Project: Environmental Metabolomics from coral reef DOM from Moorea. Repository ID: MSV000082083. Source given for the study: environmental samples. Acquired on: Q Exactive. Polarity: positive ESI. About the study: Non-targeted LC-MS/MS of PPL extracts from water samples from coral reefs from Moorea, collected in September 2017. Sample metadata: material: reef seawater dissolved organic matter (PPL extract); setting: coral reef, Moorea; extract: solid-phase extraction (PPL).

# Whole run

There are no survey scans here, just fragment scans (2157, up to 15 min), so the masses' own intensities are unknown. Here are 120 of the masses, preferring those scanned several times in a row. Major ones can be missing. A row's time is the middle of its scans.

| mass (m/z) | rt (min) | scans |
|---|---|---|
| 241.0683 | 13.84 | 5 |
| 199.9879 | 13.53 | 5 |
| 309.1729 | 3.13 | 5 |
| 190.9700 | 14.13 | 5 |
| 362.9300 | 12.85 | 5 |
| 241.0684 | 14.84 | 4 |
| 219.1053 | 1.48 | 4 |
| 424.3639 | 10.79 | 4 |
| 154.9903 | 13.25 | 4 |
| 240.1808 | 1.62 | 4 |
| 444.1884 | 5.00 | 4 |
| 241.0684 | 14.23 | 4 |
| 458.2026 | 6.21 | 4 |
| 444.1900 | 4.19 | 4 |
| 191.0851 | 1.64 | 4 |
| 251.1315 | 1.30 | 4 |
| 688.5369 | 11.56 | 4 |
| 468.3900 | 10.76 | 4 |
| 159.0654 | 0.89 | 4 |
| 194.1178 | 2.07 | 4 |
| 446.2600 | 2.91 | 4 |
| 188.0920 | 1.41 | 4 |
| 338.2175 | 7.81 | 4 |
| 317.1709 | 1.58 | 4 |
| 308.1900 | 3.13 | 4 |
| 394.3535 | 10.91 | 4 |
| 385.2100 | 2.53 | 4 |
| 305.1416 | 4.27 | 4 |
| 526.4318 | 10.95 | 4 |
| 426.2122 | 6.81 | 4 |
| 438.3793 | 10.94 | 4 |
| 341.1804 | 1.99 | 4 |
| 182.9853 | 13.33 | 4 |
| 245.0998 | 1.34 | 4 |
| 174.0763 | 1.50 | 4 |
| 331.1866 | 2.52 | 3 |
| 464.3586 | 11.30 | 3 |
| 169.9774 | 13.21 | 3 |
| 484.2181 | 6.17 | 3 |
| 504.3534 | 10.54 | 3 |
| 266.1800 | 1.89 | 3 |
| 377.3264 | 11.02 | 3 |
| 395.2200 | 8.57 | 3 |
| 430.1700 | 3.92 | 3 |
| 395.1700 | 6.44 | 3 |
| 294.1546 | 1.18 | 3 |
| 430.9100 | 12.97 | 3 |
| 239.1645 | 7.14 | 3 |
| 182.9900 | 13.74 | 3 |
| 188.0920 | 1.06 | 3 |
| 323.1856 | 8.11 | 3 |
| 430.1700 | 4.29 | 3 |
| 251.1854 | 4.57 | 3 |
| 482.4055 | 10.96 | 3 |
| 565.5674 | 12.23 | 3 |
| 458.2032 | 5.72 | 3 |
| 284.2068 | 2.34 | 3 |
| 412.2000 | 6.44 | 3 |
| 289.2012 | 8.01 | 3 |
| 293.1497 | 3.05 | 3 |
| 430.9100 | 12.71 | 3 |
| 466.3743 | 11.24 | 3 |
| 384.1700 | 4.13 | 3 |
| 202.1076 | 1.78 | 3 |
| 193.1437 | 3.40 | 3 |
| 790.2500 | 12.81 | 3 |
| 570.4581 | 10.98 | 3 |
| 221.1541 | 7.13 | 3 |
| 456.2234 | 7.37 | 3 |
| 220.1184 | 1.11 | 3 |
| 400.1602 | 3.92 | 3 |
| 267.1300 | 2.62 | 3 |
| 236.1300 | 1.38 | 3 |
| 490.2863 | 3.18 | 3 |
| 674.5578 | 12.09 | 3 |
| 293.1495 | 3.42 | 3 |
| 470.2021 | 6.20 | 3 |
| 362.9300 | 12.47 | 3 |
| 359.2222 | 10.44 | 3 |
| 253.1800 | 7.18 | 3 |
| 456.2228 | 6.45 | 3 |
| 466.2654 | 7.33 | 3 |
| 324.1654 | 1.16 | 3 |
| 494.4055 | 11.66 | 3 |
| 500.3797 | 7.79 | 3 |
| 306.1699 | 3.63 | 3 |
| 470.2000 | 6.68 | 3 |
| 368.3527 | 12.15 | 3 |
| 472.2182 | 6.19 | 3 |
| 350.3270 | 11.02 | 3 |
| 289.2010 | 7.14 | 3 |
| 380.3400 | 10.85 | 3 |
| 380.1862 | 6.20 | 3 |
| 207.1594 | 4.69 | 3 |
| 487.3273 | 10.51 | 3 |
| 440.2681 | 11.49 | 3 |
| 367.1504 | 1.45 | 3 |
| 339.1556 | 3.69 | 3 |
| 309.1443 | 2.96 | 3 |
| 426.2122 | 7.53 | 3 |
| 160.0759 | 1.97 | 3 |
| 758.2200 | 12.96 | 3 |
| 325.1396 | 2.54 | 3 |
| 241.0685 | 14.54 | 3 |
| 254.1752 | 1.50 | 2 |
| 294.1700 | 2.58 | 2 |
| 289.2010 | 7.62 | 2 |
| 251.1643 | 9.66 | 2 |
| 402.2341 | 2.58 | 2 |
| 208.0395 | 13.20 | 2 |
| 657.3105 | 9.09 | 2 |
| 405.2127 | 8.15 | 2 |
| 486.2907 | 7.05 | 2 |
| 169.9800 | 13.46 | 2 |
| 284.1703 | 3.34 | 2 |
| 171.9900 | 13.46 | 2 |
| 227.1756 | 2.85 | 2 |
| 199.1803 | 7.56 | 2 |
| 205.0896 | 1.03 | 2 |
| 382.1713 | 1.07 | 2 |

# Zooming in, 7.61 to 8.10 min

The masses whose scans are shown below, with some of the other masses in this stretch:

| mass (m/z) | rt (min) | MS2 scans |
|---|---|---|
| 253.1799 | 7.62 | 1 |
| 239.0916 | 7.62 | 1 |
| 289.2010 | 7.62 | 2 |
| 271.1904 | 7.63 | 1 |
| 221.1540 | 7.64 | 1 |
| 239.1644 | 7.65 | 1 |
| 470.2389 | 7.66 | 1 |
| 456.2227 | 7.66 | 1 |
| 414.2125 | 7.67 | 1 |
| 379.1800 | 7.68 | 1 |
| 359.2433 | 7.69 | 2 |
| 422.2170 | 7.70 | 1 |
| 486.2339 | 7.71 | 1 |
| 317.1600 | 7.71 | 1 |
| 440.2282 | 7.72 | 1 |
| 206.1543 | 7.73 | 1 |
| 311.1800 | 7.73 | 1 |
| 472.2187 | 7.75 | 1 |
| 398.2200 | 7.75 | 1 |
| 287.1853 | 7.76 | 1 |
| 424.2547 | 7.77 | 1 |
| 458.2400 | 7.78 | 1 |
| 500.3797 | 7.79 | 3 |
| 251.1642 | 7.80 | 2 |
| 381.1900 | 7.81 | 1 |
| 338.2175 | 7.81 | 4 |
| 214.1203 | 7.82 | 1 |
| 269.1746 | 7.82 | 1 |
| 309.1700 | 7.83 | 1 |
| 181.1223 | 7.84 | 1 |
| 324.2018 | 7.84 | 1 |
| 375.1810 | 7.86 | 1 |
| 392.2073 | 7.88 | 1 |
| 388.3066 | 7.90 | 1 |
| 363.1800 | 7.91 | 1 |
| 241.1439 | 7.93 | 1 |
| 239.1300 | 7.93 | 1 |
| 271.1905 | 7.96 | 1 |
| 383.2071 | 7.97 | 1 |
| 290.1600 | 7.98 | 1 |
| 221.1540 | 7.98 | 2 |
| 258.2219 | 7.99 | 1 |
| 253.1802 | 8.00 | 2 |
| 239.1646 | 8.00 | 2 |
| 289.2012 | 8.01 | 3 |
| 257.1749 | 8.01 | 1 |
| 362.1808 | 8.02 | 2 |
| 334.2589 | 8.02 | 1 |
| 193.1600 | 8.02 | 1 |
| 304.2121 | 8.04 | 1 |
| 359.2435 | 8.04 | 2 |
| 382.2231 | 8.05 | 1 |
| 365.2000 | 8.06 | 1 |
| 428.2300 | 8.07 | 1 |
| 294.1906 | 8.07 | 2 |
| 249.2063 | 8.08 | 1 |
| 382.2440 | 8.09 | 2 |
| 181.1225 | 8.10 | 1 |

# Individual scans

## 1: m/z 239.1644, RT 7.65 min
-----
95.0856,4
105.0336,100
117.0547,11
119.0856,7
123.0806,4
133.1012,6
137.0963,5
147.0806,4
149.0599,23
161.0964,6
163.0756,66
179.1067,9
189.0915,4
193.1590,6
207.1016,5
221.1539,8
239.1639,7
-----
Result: C14H23O3+; most likely C14H22O3 as [M+H]+. No structure assigned. Confidence 0.88.
Peak assignments:
  95.0856: C7H11+ loss of C7H12O3
  105.0336: C7H5O+
  117.0547: C5H9O3+ loss of C9H14
  119.0856: C9H11+ loss of C5H12O3
  123.0806: C8H11O+ loss of C6H12O2
  133.1012: C10H13+ loss of C4H10O3
  137.0963: C9H13O+ loss of C5H10O2
  161.0964: C11H13O+
  179.1067: C11H15O2+ loss of C3H8O
  193.1590: C13H21O+ loss of CH2O2
  221.1539: C14H21O2+ loss of H2O
  239.1639: C14H23O3+ precursor

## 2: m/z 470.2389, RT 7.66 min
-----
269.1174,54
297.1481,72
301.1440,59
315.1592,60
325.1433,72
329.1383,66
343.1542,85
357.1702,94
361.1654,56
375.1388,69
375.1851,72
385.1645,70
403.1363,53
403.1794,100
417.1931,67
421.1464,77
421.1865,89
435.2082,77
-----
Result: The ion is C23H36NO9+.

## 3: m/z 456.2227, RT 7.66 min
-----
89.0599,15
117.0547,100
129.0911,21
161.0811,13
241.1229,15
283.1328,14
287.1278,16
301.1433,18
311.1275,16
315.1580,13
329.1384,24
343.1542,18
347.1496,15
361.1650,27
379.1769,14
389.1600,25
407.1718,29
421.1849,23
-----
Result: C22H34NO9+; most likely C22H30O9 as [M+NH4]+. No structure assigned. A better scan would help confirm this. Confidence 0.88.
Peak assignments:
  89.0599: C4H9O2+
  117.0547: C5H9O3+
  129.0911: C7H13O2+
  161.0811: C7H13O4+
  241.1229: C16H17O2+
  311.1275: C19H19O4+
  329.1384: C19H21O5+
  343.1542: C20H23O5+
  347.1496: C19H23O6+
  361.1650: C20H25O6+
  389.1600: C21H25O7+
  407.1718: C21H27O8+
  421.1849: C22H29O8+ loss of H2O + NH3

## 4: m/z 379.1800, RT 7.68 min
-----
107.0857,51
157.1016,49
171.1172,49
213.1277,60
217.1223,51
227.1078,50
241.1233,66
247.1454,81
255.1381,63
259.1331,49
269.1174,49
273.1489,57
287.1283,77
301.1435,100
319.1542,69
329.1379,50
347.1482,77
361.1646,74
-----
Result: Likely calcium adduct ion: CaC16H34NO4Cl+. Confidence 0.55.

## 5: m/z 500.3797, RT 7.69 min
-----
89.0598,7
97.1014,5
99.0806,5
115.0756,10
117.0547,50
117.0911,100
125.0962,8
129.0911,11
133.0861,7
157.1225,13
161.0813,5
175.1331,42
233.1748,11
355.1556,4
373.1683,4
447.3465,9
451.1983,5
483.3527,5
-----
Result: Likely PPG (8), CC(O)COC(C)COC(C)COC(C)COC(C)COC(C)COC(C)COC(C)CO or a close isomer (C24H50O9, [M+NH4]+). Confidence 0.71.
Possible structures for C24H50O9 [M+NH4]+ (probability):
  PPG (8), CC(O)COC(C)COC(C)COC(C)COC(C)COC(C)COC(C)COC(C)CO: 0.18
  none of these: 0.82
Peak assignments:
  89.0598: C4H9O2+
  97.1014: C7H13+
  99.0806: C6H11O+
  115.0756: C6H11O2+
  117.0547: C5H9O3+
  117.0911: C6H13O2+
  125.0962: C8H13O+
  129.0911: C7H13O2+
  133.0861: C6H13O3+
  157.1225: C9H17O2+
  161.0813: C7H13O4+
  175.1331: C9H19O3+
  233.1748: C12H25O4+
  483.3527: C24H51O9+ loss of NH3

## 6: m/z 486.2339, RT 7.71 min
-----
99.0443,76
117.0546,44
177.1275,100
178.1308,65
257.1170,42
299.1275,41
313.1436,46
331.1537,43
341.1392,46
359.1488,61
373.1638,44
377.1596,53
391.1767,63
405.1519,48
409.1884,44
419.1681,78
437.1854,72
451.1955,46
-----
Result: C23H36NO10+; most likely C23H32O10 as [M+NH4]+. No structure assigned. Confidence 0.92.
Peak assignments:
  99.0443: C5H7O2+
  117.0546: C5H9O3+
  177.1275: C12H17O+
  257.1170: C16H17O3+
  341.1392: C20H21O5+
  359.1488: C20H23O6+
  373.1638: C21H25O6+
  377.1596: C20H25O7+
  391.1767: C21H27O7+
  451.1955: C23H31O9+ loss of H2O + NH3

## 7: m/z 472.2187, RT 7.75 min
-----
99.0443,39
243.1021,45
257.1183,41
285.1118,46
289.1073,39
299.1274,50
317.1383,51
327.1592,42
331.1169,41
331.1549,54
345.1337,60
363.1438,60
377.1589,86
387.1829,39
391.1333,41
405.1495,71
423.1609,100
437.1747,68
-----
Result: C22H34NO10+; most likely C22H30O10 as [M+NH4]+. No structure assigned. Confidence 0.94.
Peak assignments:
  99.0443: C5H7O2+
  243.1021: C15H15O3+
  257.1183: C16H17O3+
  327.1592: C20H23O4+
  331.1549: C19H23O5+
  345.1337: C19H21O6+
  363.1438: C19H23O7+
  377.1589: C20H25O7+

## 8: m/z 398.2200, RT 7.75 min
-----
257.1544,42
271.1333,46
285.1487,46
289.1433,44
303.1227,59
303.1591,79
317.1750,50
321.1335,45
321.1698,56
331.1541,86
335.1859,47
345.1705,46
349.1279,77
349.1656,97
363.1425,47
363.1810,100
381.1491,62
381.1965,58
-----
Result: No annotation.

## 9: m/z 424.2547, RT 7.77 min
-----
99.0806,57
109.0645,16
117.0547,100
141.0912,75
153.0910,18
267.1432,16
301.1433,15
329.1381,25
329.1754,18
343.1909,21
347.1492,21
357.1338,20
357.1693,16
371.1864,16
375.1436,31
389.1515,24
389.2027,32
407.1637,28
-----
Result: Best ion formula, uncertain: C19H38NO9+.

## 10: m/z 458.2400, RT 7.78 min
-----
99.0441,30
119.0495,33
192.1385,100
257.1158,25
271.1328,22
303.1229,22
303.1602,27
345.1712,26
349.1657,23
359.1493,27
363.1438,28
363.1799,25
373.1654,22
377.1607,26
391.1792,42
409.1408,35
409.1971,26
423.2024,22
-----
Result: Best ion formula, uncertain: C22H36NO9+. A better scan would help confirm this. Confidence 0.89.
Peak assignments:
  99.0441: C5H7O2+
  119.0495: C8H7O+
  192.1385: C12H18NO+
  349.1657: C19H25O6+
  359.1493: C20H23O6+
  363.1438: C19H23O7+
  363.1799: C20H27O6+
  373.1654: C21H25O6+
  377.1607: C20H25O7+
  423.2024: C22H31O8+ loss of H2O + NH3

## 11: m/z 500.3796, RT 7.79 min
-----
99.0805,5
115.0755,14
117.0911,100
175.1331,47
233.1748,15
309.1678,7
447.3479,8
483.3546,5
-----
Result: Likely PPG (8), CC(O)COC(C)COC(C)COC(C)COC(C)COC(C)COC(C)COC(C)CO (C24H50O9, [M+NH4]+). Confidence 0.75. Class: Organooxygen compounds.
Possible structures for C24H50O9 [M+NH4]+ (probability):
  PPG (8), CC(O)COC(C)COC(C)COC(C)COC(C)COC(C)COC(C)COC(C)CO: 0.75
  OCCCOCCCOCCCOCCCOCCCOCCCOCCCOCCCO: 0.05
  CC(O)COC(C)COC(C)COC(C)COCC(C)OCC(C)OCC(C)OCC(C)O: 0.04
  none of these: 0.16
Peak assignments:
  99.0805: C6H11O+
  115.0755: C6H11O2+
  117.0911: C6H13O2+
  175.1331: C9H19O3+
  233.1748: C12H25O4+
  483.3546: C24H51O9+ loss of NH3

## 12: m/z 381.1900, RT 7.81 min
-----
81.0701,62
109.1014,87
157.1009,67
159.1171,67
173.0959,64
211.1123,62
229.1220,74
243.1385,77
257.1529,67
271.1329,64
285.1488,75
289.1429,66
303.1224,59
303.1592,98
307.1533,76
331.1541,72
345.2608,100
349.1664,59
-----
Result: C20H29O7+; most likely C20H28O7 as [M+H]+. No structure assigned. A better scan would help confirm this. Confidence 0.78.
Peak assignments:
  81.0701: C6H9+
  109.1014: C8H13+
  157.1009: C12H13+
  159.1171: C12H15+
  173.0959: C12H13O+
  229.1220: C15H17O2+ loss of C5H12O5
  243.1385: C16H19O2+ loss of C4H10O5
  257.1529: C17H21O2+ loss of C3H8O5
  271.1329: C17H19O3+
  285.1488: C18H21O3+
  289.1429: C17H21O4+ loss of C3H8O3
  303.1224: C17H19O5+
  303.1592: C18H23O4+ loss of C2H6O3
  331.1541: C19H23O5+

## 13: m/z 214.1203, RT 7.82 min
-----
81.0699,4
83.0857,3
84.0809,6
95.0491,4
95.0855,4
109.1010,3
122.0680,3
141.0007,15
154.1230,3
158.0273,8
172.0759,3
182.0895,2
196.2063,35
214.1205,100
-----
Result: The ion is C12H17NNaO+. This ion alone may not settle the call.

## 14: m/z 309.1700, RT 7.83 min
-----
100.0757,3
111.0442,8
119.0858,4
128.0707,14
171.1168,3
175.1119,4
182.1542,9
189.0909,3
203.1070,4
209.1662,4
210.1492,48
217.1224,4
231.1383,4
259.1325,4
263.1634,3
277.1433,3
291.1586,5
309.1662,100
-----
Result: By mass alone: 171.1168 C13H15+, 128.0707 C6H10NO2+, 119.0858 C9H11+, 111.0442 C6H7O2+, 100.0757 C5H10NO+.

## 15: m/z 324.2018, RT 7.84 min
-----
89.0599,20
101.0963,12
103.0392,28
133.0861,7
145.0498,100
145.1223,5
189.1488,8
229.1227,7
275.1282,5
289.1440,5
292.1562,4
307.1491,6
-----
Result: Best ion formula, uncertain: C14H30NO7+. The call may need more than this one scan. Confidence 0.68.
Peak assignments:
  89.0599: C4H9O2+
  101.0963: C6H13O+
  103.0392: C4H7O3+
  133.0861: C6H13O3+ loss of C8H17NO4
  145.0498: C6H9O4+
  145.1223: C8H17O2+ loss of C6H13NO5
  189.1488: C10H21O3+ loss of C4H9NO4

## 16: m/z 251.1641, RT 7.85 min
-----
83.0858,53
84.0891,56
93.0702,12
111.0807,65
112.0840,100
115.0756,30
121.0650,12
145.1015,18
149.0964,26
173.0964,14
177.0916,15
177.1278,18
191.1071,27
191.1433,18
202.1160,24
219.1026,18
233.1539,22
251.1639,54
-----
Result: C15H23O3+; most likely C15H22O3 as [M+H]+. No structure assigned. Confidence 0.86.
Peak assignments:
  83.0858: C6H11+ loss of C9H12O3
  93.0702: C7H9+ loss of C8H14O3
  111.0807: C7H11O+ loss of C8H12O2
  115.0756: C6H11O2+ loss of C9H12O
  121.0650: C8H9O+ loss of C7H14O2
  145.1015: C11H13+ loss of C4H10O3
  149.0964: C10H13O+ loss of C5H10O2
  173.0964: C12H13O+
  177.0916: C11H13O2+ loss of C4H10O
  177.1278: C12H17O+ loss of C3H6O2
  191.1071: C12H15O2+ loss of C3H8O
  191.1433: C13H19O+ loss of C2H4O2
  233.1539: C15H21O2+ loss of H2O
  251.1639: C15H23O3+ precursor

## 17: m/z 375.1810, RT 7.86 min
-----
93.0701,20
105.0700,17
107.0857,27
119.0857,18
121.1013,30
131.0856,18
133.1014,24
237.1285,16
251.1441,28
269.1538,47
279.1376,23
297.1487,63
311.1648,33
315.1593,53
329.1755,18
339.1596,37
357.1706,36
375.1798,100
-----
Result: The ion is C21H27O6+. Confidence 1.00.
Peak assignments:
  93.0701: C7H9+
  105.0700: C8H9+
  107.0857: C8H11+
  119.0857: C9H11+
  121.1013: C9H13+
  131.0856: C10H11+
  133.1014: C10H13+
  237.1285: C17H17O+ loss of C4H10O5
  251.1441: C18H19O+ loss of C3H8O5
  269.1538: C18H21O2+ loss of C3H6O4
  279.1376: C19H19O2+
  297.1487: C19H21O3+ loss of C2H6O3
  311.1648: C20H23O3+ loss of CH2O2 + H2O
  315.1593: C19H23O4+ loss of C2H4O2
  329.1755: C20H25O4+ loss of CH2O2
  339.1596: C21H23O4+ loss of 2 H2O
  357.1706: C21H25O5+ loss of H2O
  375.1798: C21H27O6+ precursor

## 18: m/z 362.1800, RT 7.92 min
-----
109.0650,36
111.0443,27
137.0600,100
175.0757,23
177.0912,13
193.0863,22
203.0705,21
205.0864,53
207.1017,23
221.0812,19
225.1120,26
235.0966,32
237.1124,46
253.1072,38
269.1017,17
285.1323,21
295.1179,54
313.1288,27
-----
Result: Likely calcium adduct ion: CaC16H34O4S+. Confidence 0.63.

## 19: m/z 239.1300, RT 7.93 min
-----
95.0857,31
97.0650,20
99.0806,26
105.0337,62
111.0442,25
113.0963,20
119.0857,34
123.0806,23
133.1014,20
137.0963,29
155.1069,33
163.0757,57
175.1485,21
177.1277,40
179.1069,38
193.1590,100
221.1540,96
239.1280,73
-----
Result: Best ion formula, uncertain: C13H19O4+. Confidence 0.74.
Peak assignments:
  95.0857: C7H11+ loss of C6H8O4
  97.0650: C6H9O+ loss of C7H10O3
  99.0806: C6H11O+ loss of C7H8O3
  105.0337: C7H5O+ loss of C6H14O3
  111.0442: C6H7O2+ loss of C7H12O2
  113.0963: C7H13O+ loss of C6H6O3
  119.0857: C9H11+ loss of C4H8O4
  123.0806: C8H11O+ loss of C5H8O3
  133.1014: C10H13+ loss of C3H6O4
  137.0963: C9H13O+ loss of C4H6O3
  155.1069: C9H15O2+ loss of C4H4O2
  163.0757: C10H11O2+ loss of C3H8O2
  177.1277: C12H17O+ loss of CH2O3
  179.1069: C11H15O2+ loss of C2H4O2
  239.1280: C13H19O4+ precursor

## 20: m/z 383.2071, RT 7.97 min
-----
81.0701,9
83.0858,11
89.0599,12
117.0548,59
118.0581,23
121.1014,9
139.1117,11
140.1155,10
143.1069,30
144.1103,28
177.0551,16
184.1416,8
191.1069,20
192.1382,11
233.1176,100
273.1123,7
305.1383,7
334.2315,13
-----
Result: Best ion formula, uncertain: C20H31O7+. This ion alone may not settle the call. Confidence 0.80.
Peak assignments:
  81.0701: C6H9+
  83.0858: C6H11+
  89.0599: C4H9O2+
  117.0548: C5H9O3+
  121.1014: C9H13+
  139.1117: C9H15O+
  143.1069: C8H15O2+
  177.0551: C10H9O3+
  191.1069: C12H15O2+ loss of C8H16O5
  233.1176: C14H17O3+ loss of C6H14O4
  305.1383: C17H21O5+

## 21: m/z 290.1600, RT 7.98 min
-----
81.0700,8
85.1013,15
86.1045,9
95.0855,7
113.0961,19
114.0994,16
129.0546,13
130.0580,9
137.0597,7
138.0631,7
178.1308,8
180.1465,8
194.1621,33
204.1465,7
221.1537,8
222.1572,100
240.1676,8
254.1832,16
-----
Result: The ion is C13H24NO6+. A better scan would help confirm this. Some main peaks are unassigned, so the spectrum may be mixed.

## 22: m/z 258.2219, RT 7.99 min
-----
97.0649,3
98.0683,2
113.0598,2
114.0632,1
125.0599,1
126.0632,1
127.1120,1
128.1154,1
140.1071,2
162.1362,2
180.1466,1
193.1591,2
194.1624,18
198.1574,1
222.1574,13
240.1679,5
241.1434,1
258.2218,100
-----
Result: No annotation.

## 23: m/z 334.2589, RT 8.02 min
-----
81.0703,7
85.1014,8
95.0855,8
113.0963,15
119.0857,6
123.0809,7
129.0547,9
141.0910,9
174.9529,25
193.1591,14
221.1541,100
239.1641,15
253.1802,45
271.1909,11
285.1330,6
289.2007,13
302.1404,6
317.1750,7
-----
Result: C17H36NO5+; most likely C17H32O5 as [M+NH4]+. No structure assigned. Confidence 0.90.
Peak assignments:
  81.0703: C6H9+
  85.1014: C6H13+
  95.0855: C7H11+
  113.0963: C7H13O+
  119.0857: C9H11+
  123.0809: C8H11O+
  129.0547: C6H9O3+
  141.0910: C8H13O2+
  221.1541: C14H21O2+
  239.1641: C14H23O3+
  253.1802: C15H25O3+
  271.1909: C15H27O4+
  289.2007: C15H29O5+ loss of C2H7N

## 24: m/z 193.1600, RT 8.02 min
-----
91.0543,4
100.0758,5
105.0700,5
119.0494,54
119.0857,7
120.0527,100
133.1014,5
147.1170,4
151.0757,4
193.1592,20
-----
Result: By mass alone: 133.1014 C10H13+, 119.0857 C9H11+.

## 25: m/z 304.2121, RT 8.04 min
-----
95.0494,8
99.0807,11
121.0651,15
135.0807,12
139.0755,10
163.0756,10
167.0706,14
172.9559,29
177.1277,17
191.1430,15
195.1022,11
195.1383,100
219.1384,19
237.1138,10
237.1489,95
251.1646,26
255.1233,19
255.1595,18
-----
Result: C15H30NO5+; most likely C15H26O5 as [M+NH4]+. No structure assigned. Confidence 0.88.
Peak assignments:
  95.0494: C6H7O+
  99.0807: C6H11O+
  121.0651: C8H9O+
  135.0807: C9H11O+
  139.0755: C8H11O2+
  163.0756: C10H11O2+
  167.0706: C9H11O3+
  177.1277: C12H17O+
  191.1430: C13H19O+
  195.1383: C12H19O2+
  219.1384: C14H19O2+
  237.1489: C14H21O3+
  251.1646: C15H23O3+ loss of 2 H2O + NH3
  255.1595: C14H23O4+

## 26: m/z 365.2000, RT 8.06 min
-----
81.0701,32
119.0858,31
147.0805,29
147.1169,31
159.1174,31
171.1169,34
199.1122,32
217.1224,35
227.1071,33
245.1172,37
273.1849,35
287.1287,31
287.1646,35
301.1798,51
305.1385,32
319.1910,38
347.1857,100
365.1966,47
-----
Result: Likely calcium adduct ion: CaC16H36NO3Cl+. Confidence 0.62.

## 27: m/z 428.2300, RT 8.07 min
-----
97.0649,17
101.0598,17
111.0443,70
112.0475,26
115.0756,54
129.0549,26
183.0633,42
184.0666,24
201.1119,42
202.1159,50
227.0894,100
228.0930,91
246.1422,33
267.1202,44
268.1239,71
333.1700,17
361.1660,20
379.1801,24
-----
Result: By mass alone: 129.0549 C6H9O3+, 115.0756 C6H11O2+, 111.0443 C6H7O2+, 101.0598 C5H9O2+, 97.0649 C6H9O+.

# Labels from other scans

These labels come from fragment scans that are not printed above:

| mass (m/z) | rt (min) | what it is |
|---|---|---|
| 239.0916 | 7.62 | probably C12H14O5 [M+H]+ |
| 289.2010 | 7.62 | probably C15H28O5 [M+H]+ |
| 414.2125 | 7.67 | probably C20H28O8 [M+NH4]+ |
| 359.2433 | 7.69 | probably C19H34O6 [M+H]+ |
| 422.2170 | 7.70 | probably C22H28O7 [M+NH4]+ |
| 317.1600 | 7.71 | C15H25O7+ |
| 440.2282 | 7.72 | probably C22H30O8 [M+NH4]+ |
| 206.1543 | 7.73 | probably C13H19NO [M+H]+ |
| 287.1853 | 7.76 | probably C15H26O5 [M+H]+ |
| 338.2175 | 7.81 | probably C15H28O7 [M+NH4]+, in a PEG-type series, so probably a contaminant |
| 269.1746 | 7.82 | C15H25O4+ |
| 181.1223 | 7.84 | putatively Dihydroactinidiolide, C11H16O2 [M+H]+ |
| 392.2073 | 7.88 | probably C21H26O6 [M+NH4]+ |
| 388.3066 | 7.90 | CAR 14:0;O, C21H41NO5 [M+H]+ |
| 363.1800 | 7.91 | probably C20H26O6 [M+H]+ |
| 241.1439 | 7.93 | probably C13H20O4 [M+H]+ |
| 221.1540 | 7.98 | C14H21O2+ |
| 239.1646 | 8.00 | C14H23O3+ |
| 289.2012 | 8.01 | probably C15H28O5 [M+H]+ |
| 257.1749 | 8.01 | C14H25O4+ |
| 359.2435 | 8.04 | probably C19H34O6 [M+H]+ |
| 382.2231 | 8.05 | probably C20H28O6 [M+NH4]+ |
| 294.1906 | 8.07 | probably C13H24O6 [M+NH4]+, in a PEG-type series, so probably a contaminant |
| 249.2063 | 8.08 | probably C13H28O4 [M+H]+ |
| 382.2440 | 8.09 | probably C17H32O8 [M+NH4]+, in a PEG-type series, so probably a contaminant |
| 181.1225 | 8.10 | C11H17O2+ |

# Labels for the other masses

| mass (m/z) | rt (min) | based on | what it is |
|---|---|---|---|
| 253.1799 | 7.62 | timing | probably [M+H-2H2O]+ of the molecule that gives 289.2010 (C15H28O5) |
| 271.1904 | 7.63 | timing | probably [M+H-H2O]+ of the molecule that gives 289.2010 (C15H28O5) |
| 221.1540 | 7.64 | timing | probably [M+H-H2O]+ of the molecule that gives 239.1644 (C14H22O3) |
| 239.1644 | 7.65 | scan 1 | probably C14H22O3 [M+H]+ |
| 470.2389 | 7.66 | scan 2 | probably C23H36NO9+ |
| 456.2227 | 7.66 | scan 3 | probably C22H30O9 [M+NH4]+ |
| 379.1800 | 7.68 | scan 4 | probably a calcium adduct ion |
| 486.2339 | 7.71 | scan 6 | probably C23H32O10 [M+NH4]+ |
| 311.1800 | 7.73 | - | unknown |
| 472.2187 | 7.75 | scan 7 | probably C22H30O10 [M+NH4]+ |
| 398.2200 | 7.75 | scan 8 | unknown |
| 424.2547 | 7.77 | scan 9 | tentatively C19H38NO9+ |
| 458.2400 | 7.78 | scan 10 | tentatively C22H36NO9+ |
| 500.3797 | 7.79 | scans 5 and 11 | likely PPG (8) or an isomer, C24H50O9 [M+NH4]+, usually a lab contaminant |
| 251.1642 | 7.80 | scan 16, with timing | probably [M+H-2H2O]+ of the molecule that gives 287.1853 (C15H26O5) |
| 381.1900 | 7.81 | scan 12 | probably C20H28O7 [M+H]+ |
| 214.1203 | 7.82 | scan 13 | probably C12H17NNaO+ |
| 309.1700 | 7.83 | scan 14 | unknown |
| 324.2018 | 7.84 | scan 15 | tentatively C14H30NO7+ |
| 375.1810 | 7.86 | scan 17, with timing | probably [M+H]+ of the molecule that gives 392.2073 (C21H26O6) |
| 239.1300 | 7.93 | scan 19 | tentatively C13H19O4+ |
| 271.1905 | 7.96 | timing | probably [M+H-H2O]+ of the molecule that gives 289.2012 (C15H28O5) |
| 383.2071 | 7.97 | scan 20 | tentatively C20H31O7+ |
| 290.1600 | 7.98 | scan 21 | probably C13H24NO6+ (the spectrum may be mixed) |
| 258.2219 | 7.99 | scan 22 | unknown |
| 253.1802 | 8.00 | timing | probably [M+H-2H2O]+ of the molecule that gives 289.2012 (C15H28O5) |
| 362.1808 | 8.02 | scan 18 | probably a calcium adduct ion |
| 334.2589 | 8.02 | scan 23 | probably C17H32O5 [M+NH4]+ |
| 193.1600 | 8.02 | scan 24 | unknown |
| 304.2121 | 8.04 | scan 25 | probably C15H26O5 [M+NH4]+ |
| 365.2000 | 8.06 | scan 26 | probably a calcium adduct ion |
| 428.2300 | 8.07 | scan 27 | unknown |

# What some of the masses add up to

- At 7.62 min, 3 masses probably come from one molecule, C15H28O5: 289.2010 [M+H]+, 271.1904 [M+H-H2O]+ and 253.1799 [M+H-2H2O]+.
- At 7.65 min, 2 masses probably come from one molecule, C14H22O3: 239.1644 [M+H]+ and 221.1540 [M+H-H2O]+.
- At 7.76 min, 2 masses probably come from one molecule, C15H26O5: 287.1853 [M+H]+ and 251.1642 [M+H-2H2O]+.
- At 7.88 min, 2 masses probably come from one molecule, C21H26O6: 392.2073 [M+NH4]+ and 375.1810 [M+H]+.
- At 8.01 min, 3 masses probably come from one molecule, C15H28O5: 289.2012 [M+H]+, 271.1905 [M+H-H2O]+ and 253.1802 [M+H-2H2O]+.